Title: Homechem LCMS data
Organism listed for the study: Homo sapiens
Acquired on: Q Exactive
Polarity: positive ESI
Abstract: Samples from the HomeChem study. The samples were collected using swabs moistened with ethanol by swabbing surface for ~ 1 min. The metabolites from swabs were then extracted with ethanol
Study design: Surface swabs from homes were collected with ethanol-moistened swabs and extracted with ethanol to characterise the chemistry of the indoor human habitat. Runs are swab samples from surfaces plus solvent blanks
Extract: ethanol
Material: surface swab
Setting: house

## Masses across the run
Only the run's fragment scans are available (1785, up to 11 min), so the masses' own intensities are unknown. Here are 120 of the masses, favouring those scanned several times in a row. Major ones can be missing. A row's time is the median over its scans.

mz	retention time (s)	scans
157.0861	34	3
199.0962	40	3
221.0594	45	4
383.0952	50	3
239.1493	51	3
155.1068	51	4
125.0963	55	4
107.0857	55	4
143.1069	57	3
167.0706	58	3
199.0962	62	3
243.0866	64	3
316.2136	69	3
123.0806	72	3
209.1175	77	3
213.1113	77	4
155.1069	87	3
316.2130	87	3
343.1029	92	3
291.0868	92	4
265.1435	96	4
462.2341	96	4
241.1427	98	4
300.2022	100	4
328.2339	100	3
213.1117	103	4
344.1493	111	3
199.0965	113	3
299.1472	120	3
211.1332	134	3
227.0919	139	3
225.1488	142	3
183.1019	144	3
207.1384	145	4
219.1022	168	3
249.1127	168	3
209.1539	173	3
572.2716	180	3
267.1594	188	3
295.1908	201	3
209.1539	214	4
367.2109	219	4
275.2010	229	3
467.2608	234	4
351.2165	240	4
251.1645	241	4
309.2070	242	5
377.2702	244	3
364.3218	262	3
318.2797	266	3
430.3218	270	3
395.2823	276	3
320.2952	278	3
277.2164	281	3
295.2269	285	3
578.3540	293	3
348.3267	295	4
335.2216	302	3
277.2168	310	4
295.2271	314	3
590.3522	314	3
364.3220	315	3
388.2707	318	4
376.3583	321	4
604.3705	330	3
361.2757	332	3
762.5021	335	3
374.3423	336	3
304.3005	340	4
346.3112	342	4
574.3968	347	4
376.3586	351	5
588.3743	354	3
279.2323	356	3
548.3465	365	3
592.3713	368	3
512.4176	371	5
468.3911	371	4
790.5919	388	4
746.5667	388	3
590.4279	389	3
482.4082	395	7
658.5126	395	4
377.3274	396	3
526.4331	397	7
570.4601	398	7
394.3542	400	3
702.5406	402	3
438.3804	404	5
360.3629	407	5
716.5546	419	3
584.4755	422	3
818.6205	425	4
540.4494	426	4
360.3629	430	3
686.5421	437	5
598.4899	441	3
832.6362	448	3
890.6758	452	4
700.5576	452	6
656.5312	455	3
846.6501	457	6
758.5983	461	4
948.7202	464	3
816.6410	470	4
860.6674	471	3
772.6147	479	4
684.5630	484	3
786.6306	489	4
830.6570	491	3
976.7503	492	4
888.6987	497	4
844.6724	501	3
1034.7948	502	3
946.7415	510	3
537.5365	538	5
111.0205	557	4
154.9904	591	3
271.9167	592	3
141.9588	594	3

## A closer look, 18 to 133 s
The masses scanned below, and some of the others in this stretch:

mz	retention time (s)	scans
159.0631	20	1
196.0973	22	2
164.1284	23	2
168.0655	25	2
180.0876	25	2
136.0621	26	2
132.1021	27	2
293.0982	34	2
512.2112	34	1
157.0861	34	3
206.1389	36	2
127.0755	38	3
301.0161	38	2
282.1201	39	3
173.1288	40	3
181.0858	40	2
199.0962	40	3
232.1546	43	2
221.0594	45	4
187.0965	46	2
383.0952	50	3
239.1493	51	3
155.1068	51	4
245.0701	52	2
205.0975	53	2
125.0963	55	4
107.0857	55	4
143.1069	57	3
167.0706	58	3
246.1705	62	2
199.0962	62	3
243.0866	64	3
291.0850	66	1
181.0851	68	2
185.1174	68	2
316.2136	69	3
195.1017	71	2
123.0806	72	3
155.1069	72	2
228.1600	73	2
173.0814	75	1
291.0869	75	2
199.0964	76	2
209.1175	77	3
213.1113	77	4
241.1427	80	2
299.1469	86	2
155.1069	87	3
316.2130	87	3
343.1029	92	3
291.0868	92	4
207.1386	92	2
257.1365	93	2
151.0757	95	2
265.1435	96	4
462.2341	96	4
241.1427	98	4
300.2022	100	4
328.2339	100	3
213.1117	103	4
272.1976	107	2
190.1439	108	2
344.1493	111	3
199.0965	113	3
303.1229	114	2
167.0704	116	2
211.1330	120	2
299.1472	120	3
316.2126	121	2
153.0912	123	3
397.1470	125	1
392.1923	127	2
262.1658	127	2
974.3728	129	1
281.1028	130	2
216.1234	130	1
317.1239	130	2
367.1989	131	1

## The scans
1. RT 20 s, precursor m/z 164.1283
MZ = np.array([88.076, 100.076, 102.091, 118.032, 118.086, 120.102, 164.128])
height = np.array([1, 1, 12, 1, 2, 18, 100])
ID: The ion is C7H18NO3+. (p = 1.00) Class: Organonitrogen compounds.

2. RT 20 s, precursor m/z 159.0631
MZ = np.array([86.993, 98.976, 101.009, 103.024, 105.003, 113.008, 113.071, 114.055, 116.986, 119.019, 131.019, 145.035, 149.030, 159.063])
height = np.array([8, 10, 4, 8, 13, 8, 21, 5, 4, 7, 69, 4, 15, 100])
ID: Small ions: 114.055 C5H8NO2+, 113.071 C5H9N2O+.

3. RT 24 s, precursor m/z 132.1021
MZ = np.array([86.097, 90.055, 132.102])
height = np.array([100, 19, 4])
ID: Peaks explained: 90.055 C3H8NO2+, 86.097 C5H12N+. C6H14NO2+; most likely C6H13NO2 as [M+H]+. No structure assigned. (p = 0.99). Class: Carboxylic acids and derivatives.
Structure candidates for C6H13NO2 [M+H]+, most likely first: 0.50 Leucine, CC(C)CC(N)C(=O)O | 0.04 2-(propylamino)propanoic acid, CCCNC(C)C(=O)O | 0.04 2-(propan-2-ylamino)propanoic acid, CC(C)NC(C)C(=O)O | 0.42 not listed

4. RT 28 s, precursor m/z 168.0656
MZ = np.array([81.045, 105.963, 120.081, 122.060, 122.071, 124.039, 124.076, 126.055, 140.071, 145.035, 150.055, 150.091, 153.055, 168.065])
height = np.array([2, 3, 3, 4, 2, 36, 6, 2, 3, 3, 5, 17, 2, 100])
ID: Fragment formulas: 124.076 C7H10NO+, 124.039 C6H6NO2+. The ion is C8H10NO3+. May be an in-source fragment. (p = 0.99)

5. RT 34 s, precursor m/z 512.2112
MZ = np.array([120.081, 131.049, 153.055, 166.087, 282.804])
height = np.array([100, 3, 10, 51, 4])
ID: Small ions: 153.055 C8H9O3+, 120.081 C8H10N+. Often a marker: 120.081 (phenylalanine immonium); isomers are possible. Ranked ion formulas (unconfirmed): C22H35NNaO11+, score 0.35; C28H34NO6S+, score 0.30; C17H39NO14P+, score 0.12.

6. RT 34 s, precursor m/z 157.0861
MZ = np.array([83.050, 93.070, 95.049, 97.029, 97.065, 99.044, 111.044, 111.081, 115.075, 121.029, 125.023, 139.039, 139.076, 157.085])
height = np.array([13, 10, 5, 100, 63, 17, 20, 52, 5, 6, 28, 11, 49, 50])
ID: The ion is C8H13O3+. (p = 1.00)

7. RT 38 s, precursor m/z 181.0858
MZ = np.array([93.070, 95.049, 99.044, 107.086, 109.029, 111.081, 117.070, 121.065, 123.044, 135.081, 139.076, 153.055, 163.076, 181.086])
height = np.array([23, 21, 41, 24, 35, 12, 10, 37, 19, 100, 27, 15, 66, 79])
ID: Peaks explained: 163.076 C10H11O2+, 139.076 C8H11O2+, 135.081 C9H11O+, 121.065 C8H9O+, 109.029 C6H5O2+, 99.044 C5H7O2+. The ion is C10H13O3+. (p = 1.00)

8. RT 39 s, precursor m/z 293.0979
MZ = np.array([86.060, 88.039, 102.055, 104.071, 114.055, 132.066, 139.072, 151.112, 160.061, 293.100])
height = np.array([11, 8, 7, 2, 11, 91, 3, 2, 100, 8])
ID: Putatively EDTA (C10H16N2O8, [M+H]+): O=C(O)CN(CCN(CC(=O)O)CC(=O)O)CC(=O)O. Belongs to Carboxylic acids and derivatives.

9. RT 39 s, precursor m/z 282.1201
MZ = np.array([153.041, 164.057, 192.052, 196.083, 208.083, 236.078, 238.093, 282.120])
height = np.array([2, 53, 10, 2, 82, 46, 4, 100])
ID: C11H16N5O4+; most likely C11H15N5O4 as [M+H]+. No structure assigned. (p = 0.95) Class: Imidazopyrimidines.

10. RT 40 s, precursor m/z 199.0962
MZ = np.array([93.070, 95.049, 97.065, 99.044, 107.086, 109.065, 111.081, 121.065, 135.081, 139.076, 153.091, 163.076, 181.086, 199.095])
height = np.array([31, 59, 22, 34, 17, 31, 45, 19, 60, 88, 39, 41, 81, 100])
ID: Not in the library, but it fragments like 7,8-dihydroxy-3,5,7-trimethyl-8,8a-dihydro-1H-isochromen-6(7H)-one (CC1=CC2=C(C)C(=O)C(C)(O)C(O)C2CO1) offset by -26.0157 = -C2H2. That gives C10H14O4 ([M+H]+). The formula is firmer than the structure.

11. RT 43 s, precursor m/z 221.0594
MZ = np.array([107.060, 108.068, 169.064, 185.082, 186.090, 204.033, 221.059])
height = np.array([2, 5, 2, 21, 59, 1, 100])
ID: C10H10ClN4+; most likely C10H9ClN4 as [M+H]+. No structure assigned. (p = 0.98).
Structure candidates for C10H9ClN4 [M+H]+, most likely first: 0.29 4-N-(6-chloropyridazin-3-yl)benzene-1,4-diamine, Nc1ccc(Nc2ccc(Cl)nn2)cc1 | 0.04 4-N-(5-chloropyrimidin-2-yl)benzene-1,4-diamine, Nc1ccc(Nc2ncc(Cl)cn2)cc1 | 0.03 Nc1ccc(Nc2nccc(Cl)n2)cc1 (in silico) | 0.64 not listed

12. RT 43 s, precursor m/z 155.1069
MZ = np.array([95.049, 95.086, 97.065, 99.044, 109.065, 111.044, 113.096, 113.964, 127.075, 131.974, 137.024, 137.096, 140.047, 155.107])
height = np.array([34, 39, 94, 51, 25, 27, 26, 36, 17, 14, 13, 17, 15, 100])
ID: C9H15O2+; most likely C9H14O2 as [M+H]+. No structure assigned. (p = 0.85)

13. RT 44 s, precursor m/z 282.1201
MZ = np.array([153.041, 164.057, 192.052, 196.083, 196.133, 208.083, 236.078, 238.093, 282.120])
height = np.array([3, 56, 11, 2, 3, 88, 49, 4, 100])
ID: C11H16N5O4+; most likely C11H15N5O4 as [M+H]+. No structure assigned. (p = 0.95) Class: Imidazopyrimidines.

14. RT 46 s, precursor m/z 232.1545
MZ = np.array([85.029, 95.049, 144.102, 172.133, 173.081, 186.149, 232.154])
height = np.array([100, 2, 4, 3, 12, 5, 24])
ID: acylcarnitine; CAR 4:0; C11H21NO4; [M+H]+.

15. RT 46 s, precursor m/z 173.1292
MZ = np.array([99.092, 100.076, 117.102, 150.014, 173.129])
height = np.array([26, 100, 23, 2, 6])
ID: Tentatively N-[2-(propanoylamino)ethyl]propanamide, CCC(=O)NCCNC(=O)CC (C8H16N2O2, [M+H]+). (p = 0.53). Class: Carboxylic acids and derivatives.
Structure candidates for C8H16N2O2 [M+H]+, most likely first: 0.53 N-[2-(propanoylamino)ethyl]propanamide, CCC(=O)NCCNC(=O)CC | 0.47 not listed

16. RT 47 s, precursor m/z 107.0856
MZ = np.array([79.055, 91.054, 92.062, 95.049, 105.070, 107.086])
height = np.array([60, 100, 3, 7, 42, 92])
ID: The ion is C8H11+. (p = 1.00)

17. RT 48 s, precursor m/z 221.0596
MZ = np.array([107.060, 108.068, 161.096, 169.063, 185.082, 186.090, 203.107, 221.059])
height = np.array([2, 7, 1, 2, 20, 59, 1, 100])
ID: C10H10ClN4+; most likely C10H9ClN4 as [M+H]+. No structure assigned. (p = 0.98).
Structure candidates for C10H9ClN4 [M+H]+, most likely first: 0.29 4-N-(6-chloropyridazin-3-yl)benzene-1,4-diamine, Nc1ccc(Nc2ccc(Cl)nn2)cc1 | 0.04 4-N-(5-chloropyrimidin-2-yl)benzene-1,4-diamine, Nc1ccc(Nc2ncc(Cl)cn2)cc1 | 0.03 Nc1ccc(Nc2nccc(Cl)n2)cc1 (in silico) | 0.64 not listed

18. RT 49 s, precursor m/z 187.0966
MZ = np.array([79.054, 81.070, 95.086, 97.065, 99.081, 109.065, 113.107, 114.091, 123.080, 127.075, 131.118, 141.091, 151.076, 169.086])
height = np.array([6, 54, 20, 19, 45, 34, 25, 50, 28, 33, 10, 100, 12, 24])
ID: C9H15O4+; most likely C9H14O4 as [M+H]+. No structure assigned. (p = 0.94)

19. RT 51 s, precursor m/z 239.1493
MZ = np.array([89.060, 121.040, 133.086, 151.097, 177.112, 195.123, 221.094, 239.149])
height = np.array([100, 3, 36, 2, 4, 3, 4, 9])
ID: Fragment formulas: 133.086 C6H13O3+, 89.060 C4H9O2+. The ion is C10H23O6+. (p = 1.00) Class: Organooxygen compounds.

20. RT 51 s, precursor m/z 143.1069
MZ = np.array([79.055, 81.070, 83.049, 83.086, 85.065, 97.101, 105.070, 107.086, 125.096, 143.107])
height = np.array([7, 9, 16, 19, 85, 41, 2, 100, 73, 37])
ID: Fragments: 107.086 C8H11+, 85.065 C5H9O+. C8H15O2+; most likely C8H14O2 as [M+H]+. No structure assigned. (p = 0.80)

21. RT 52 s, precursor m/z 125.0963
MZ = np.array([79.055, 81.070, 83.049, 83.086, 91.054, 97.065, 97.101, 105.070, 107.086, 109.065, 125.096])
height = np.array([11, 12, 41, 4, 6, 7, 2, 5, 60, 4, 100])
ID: Comes out with scan 20, and the two masses fit one molecule, C8H14O2, as [M+H]+ there and [M+H-H2O]+ here. That would make the ion C8H13O+.

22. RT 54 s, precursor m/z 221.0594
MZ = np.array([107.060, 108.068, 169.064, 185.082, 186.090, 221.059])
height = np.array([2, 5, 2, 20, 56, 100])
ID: C10H10ClN4+; most likely C10H9ClN4 as [M+H]+. No structure assigned. (p = 0.98).
Structure candidates for C10H9ClN4 [M+H]+, most likely first: 0.29 4-N-(6-chloropyridazin-3-yl)benzene-1,4-diamine, Nc1ccc(Nc2ccc(Cl)nn2)cc1 | 0.04 4-N-(5-chloropyrimidin-2-yl)benzene-1,4-diamine, Nc1ccc(Nc2ncc(Cl)cn2)cc1 | 0.03 Nc1ccc(Nc2nccc(Cl)n2)cc1 (in silico) | 0.64 not listed

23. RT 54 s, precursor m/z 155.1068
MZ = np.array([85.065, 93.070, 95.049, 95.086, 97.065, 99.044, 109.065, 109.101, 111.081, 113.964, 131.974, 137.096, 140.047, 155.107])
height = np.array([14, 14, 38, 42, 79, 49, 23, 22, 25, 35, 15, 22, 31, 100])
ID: Fragments: 111.081 C7H11O+, 109.065 C7H9O+, 99.044 C5H7O2+, 97.065 C6H9O+, 95.086 C7H11+, 95.049 C6H7O+. C9H15O2+; most likely C9H14O2 as [M+H]+. No structure assigned. (p = 0.85)

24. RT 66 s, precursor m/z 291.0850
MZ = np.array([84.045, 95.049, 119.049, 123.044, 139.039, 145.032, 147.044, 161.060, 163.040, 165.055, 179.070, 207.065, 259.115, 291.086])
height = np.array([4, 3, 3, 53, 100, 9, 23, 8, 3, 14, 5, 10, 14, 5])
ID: [M+H]+ of C15H14O6, probably epicatechin, Oc1cc(O)c2c(c1)OC(c1ccc(O)c(O)c1)C(O)C2. (p = 0.83). Class: Flavonoids.
Structure candidates for C15H14O6 [M+H]+, most likely first: 0.83 epicatechin, Oc1cc(O)c2c(c1)OC(c1ccc(O)c(O)c1)C(O)C2 | 0.17 not listed

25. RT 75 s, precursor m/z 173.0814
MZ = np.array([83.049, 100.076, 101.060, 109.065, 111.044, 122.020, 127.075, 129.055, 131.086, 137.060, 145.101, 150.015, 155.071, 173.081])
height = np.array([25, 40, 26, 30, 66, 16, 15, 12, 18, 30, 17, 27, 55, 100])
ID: The ion is C8H13O4+. (p = 0.99)

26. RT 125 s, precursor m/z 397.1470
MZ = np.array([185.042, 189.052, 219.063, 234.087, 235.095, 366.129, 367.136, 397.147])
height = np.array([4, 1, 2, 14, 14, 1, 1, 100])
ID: Precursor loses C6H10O5 to 235.095. Fragment formulas: 367.136 C16H24NaO8+, 235.095 C11H16NaO4+, 219.063 C10H12NaO4+, 185.042 C6H10NaO5+. [M+Na]+ of C17H26O9; a weak lead is Dihydrosyringin, COc1cc(CCCO)cc(OC)c1OC1OC(CO)C(O)C(O)C1O or something close to it. (p = 0.54) Class: Organooxygen compounds.

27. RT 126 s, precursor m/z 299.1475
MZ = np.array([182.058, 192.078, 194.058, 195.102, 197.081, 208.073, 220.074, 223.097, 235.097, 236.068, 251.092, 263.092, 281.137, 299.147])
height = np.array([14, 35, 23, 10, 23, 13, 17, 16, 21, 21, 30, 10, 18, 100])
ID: Precursor loses H2O to 281.137. The ion is C13H24NaO6+. A better scan would help confirm this.

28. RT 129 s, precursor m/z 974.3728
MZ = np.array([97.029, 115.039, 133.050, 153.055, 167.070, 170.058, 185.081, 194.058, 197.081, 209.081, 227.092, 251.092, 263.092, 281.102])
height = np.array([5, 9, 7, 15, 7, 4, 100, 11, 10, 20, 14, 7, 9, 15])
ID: Tentative composition C40H64NO26+. (p = 0.67)

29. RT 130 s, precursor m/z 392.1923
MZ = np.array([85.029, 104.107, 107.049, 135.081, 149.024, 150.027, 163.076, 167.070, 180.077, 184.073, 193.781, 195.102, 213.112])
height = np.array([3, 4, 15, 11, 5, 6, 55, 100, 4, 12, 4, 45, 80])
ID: Elutes with scan 26, and together they fit one molecule, C17H26O9, as [M+Na]+ there and [M+NH4]+ here. Assigned product ions: 213.112 C11H17O4+, 167.070 C9H11O3+, 163.076 C10H11O2+. [M+NH4]+ of C17H26O9; a weak lead is Dihydrosyringin, COc1cc(CCCO)cc(OC)c1OC1OC(CO)C(O)C(O)C1O or something close to it. (p = 0.60) Class: Organooxygen compounds.

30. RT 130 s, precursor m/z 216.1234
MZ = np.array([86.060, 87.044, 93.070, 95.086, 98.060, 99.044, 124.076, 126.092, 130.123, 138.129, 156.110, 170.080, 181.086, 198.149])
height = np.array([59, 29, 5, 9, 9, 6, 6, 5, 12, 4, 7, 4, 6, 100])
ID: Precursor loses C3H2O3 to 130.123. Assigned product ions: 87.044 C4H7O2+, 86.060 C4H8NO+. The ion is C10H18NO4+.

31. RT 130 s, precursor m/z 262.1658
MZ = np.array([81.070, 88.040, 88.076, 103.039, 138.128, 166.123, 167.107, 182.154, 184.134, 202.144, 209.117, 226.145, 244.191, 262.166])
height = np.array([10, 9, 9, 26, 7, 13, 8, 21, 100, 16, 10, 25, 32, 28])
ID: Precursor loses 2 H2O to 226.145, C2H4O2 to 202.144. C12H24NO5+; most likely C12H23NO5 as [M+H]+. No structure assigned. (p = 0.88)

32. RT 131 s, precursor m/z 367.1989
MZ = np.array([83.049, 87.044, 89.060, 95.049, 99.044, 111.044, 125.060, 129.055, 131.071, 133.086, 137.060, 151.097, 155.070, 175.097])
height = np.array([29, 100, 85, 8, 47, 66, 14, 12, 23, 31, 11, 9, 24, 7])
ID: C16H31O9+; most likely C16H30O9 as [M+H]+. No structure assigned. (p = 0.75).
Structure candidates for C16H30O9 [M+H]+, most likely first: 0.40 OCCOCCOCCOC=COC=COCCOCCOCCO | 0.06 OCCOCCOCCOC1COC2C(OCCOCCO)COC12 (in silico) | 0.54 not listed

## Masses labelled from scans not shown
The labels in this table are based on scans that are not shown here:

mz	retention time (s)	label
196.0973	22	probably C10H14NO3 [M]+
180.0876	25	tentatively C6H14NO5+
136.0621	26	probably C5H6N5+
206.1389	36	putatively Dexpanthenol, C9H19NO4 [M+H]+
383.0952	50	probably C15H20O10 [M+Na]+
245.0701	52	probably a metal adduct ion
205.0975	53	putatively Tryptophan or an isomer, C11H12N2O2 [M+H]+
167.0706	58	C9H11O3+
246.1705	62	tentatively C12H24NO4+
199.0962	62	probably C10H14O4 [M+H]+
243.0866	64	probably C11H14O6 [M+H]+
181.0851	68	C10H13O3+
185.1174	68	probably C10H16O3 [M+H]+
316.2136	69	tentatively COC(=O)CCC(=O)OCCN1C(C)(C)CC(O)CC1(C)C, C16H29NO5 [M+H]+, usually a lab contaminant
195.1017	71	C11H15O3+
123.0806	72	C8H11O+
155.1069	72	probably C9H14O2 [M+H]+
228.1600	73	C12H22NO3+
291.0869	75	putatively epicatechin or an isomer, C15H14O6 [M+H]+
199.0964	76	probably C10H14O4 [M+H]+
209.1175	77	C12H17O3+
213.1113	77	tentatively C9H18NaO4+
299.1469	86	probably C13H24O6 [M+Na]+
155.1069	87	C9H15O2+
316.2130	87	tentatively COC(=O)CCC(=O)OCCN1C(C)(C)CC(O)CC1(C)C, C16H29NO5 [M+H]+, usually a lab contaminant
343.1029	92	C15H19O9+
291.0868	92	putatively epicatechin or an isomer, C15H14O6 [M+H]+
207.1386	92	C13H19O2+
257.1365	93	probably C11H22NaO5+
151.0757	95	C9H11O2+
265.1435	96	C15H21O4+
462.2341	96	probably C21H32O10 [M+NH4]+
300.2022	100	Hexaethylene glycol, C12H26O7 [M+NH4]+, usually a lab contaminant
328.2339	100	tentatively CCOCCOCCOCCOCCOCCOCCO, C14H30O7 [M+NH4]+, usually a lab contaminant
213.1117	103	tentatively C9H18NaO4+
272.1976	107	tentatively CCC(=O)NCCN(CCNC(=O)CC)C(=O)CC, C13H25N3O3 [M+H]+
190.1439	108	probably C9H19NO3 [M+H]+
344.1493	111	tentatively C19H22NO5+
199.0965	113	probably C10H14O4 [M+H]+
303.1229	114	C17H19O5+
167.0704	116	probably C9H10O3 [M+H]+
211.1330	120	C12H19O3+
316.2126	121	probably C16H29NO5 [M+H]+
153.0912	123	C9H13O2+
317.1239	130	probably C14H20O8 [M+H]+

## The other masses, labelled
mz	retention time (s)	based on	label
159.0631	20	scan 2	no label
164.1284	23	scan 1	C7H18NO3+
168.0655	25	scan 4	C8H10NO3+
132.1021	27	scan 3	probably C6H13NO2 [M+H]+
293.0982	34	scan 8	putatively EDTA, C10H16N2O8 [M+H]+, usually a lab contaminant
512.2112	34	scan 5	no label
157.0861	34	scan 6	C8H13O3+
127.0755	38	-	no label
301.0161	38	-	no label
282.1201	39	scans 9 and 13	probably C11H15N5O4 [M+H]+
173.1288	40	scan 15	tentatively N-[2-(propanoylamino)ethyl]propanamide, C8H16N2O2 [M+H]+, usually a lab contaminant
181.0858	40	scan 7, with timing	probably [M+H-H2O]+ of the molecule that gives 199.0962 (C10H14O4)
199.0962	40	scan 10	probably C10H14O4 [M+H]+
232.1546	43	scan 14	CAR 4:0, C11H21NO4 [M+H]+
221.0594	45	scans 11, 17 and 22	probably C10H9ClN4 [M+H]+
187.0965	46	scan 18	probably C9H14O4 [M+H]+
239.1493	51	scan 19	C10H23O6+
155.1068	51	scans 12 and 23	probably C9H14O2 [M+H]+
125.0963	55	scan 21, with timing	probably [M+H-H2O]+ of the molecule that gives 143.1069 (C8H14O2)
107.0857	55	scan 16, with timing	probably [M+H-2H2O]+ of the molecule that gives 143.1069 (C8H14O2)
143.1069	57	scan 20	probably C8H14O2 [M+H]+
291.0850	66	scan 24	likely epicatechin, C15H14O6 [M+H]+
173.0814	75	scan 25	C8H13O4+
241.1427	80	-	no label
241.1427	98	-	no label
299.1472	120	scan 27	probably C13H24NaO6+
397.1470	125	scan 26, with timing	probably [M+Na]+ of the molecule that gives 392.1923 (tentatively Dihydrosyringin or an isomer)
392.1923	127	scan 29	tentatively Dihydrosyringin or an isomer, C17H26O9 [M+NH4]+
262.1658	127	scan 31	probably C12H23NO5 [M+H]+
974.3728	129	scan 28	tentatively C40H64NO26+
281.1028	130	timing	probably [M+H-2H2O]+ of the molecule that gives 317.1239 (C14H20O8)
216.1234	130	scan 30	probably C10H18NO4+
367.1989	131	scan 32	probably C16H30O9 [M+H]+

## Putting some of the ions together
- At 40 s, 2 masses probably come from one molecule, C10H14O4: 199.0962 [M+H]+ and 181.0858 [M+H-H2O]+.
- At 57 s, 3 masses probably come from one molecule, C8H14O2: 143.1069 [M+H]+, 125.0963 [M+H-H2O]+ and 107.0857 [M+H-2H2O]+.
- At 127 s, 2 masses probably come from one molecule, tentatively Dihydrosyringin or an isomer (C17H26O9): 392.1923 [M+NH4]+ and 397.1470 [M+Na]+.
- At 130 s, 2 masses probably come from one molecule, C14H20O8: 317.1239 [M+H]+ and 281.1028 [M+H-2H2O]+.